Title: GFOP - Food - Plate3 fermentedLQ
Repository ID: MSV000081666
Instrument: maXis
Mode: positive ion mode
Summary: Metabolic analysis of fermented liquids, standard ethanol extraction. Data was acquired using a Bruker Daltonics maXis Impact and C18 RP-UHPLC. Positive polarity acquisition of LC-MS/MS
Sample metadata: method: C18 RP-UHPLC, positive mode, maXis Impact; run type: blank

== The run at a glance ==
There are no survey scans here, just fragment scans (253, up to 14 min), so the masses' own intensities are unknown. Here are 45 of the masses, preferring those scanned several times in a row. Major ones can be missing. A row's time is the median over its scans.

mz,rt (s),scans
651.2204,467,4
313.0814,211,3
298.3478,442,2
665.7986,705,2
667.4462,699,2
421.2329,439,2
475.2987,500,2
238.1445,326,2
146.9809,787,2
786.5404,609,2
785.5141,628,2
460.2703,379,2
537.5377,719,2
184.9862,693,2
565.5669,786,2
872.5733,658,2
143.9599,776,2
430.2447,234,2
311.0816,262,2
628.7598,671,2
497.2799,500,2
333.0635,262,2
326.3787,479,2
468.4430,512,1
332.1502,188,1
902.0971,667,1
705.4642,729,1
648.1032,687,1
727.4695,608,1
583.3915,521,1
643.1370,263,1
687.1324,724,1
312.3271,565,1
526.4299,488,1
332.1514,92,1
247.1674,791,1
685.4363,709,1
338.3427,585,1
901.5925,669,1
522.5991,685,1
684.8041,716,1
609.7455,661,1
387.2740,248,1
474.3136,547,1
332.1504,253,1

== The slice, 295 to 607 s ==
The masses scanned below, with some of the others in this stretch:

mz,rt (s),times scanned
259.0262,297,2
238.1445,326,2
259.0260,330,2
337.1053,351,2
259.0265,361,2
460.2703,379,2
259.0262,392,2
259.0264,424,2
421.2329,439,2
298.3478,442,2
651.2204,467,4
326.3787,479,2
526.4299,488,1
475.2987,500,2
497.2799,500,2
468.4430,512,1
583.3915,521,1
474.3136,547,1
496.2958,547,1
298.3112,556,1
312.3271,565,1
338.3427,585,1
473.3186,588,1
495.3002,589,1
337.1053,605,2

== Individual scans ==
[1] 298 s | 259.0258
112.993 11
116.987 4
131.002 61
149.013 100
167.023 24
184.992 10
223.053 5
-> Likely metal adduct ion. Estimated probability 0.82.

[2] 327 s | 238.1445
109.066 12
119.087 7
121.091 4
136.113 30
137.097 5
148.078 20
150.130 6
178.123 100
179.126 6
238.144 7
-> Ion C13H20NO3+, likely [M+H]+ of C13H19NO3; structure open. Estimated probability 0.85.
Assigned peaks:
  109.066: C7H9O+
  119.087: C9H11+
  136.113: C9H14N+
  137.097: C9H13O+
  178.123: C11H16NO+
  238.144: C13H20NO3+ precursor

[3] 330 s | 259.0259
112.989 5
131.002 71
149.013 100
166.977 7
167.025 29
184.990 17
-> Likely metal adduct ion. Estimated probability 0.82.

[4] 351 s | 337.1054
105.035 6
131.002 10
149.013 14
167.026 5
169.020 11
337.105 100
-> Composition C18H18NaO5+; not identified further. Another ion of the same compound would help confirm this.

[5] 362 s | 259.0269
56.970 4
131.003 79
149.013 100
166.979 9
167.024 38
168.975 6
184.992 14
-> Likely metal adduct ion. Estimated probability 0.82.

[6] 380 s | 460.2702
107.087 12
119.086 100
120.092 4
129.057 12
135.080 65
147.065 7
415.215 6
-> Formula candidates: C26H38NO6+, score 0.57. Top candidate: [M+H]+ of C26H37NO6. Under C26H38NO6+: assigned product ions: 415.215 C24H31O6+, 147.065 C6H11O4+, 135.080 C9H11O+, 129.057 C6H9O3+, 119.086 C9H11+, 107.087 C8H11+. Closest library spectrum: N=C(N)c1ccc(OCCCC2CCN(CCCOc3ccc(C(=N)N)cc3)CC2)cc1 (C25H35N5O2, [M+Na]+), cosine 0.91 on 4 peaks; too weak to name it.

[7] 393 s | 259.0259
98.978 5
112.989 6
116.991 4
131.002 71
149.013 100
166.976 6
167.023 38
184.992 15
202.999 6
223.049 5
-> Likely metal adduct ion. Estimated probability 0.82.

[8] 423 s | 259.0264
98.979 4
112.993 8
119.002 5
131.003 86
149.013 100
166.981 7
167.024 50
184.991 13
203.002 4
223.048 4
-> Likely metal adduct ion. Estimated probability 0.82.

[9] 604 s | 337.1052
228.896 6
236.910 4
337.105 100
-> Tentative composition C18H18NaO5+. Another ion of the same compound would help confirm this.

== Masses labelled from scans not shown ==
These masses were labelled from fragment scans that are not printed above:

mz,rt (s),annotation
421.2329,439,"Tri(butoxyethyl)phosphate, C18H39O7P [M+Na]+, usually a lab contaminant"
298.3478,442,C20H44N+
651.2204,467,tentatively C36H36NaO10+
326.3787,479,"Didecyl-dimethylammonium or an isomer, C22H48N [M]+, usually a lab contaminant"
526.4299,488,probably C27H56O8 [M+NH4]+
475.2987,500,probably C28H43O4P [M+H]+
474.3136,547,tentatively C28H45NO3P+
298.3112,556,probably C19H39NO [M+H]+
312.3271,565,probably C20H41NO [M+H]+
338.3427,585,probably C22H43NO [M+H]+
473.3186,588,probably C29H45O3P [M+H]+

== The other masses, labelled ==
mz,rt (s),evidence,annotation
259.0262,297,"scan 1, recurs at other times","probably a metal adduct ion (perhaps background, or a peak's tail)"
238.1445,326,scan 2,probably C13H19NO3 [M+H]+
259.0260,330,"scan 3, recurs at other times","probably a metal adduct ion (perhaps background, or a peak's tail)"
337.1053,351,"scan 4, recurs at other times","probably C18H18NaO5+ (perhaps background, or a peak's tail)"
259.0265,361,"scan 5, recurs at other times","probably a metal adduct ion (perhaps background, or a peak's tail)"
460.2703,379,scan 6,unlabelled
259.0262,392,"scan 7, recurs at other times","probably a metal adduct ion (perhaps background, or a peak's tail)"
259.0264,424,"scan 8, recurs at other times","probably a metal adduct ion (perhaps background, or a peak's tail)"
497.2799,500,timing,probably [M+Na]+ of the molecule that gives 475.2987 (C28H43O4P)
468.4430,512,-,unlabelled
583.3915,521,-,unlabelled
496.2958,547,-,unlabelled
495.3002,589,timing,probably [M+Na]+ of the molecule that gives 473.3186 (C29H45O3P)
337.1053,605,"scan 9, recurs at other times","tentatively C18H18NaO5+ (perhaps background, or a peak's tail)"

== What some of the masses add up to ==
- At 500 s, 2 masses probably come from one molecule, C28H43O4P: 475.2987 [M+H]+ and 497.2799 [M+Na]+.
- At 588 s, 2 masses probably come from one molecule, C29H45O3P: 473.3186 [M+H]+ and 495.3002 [M+Na]+.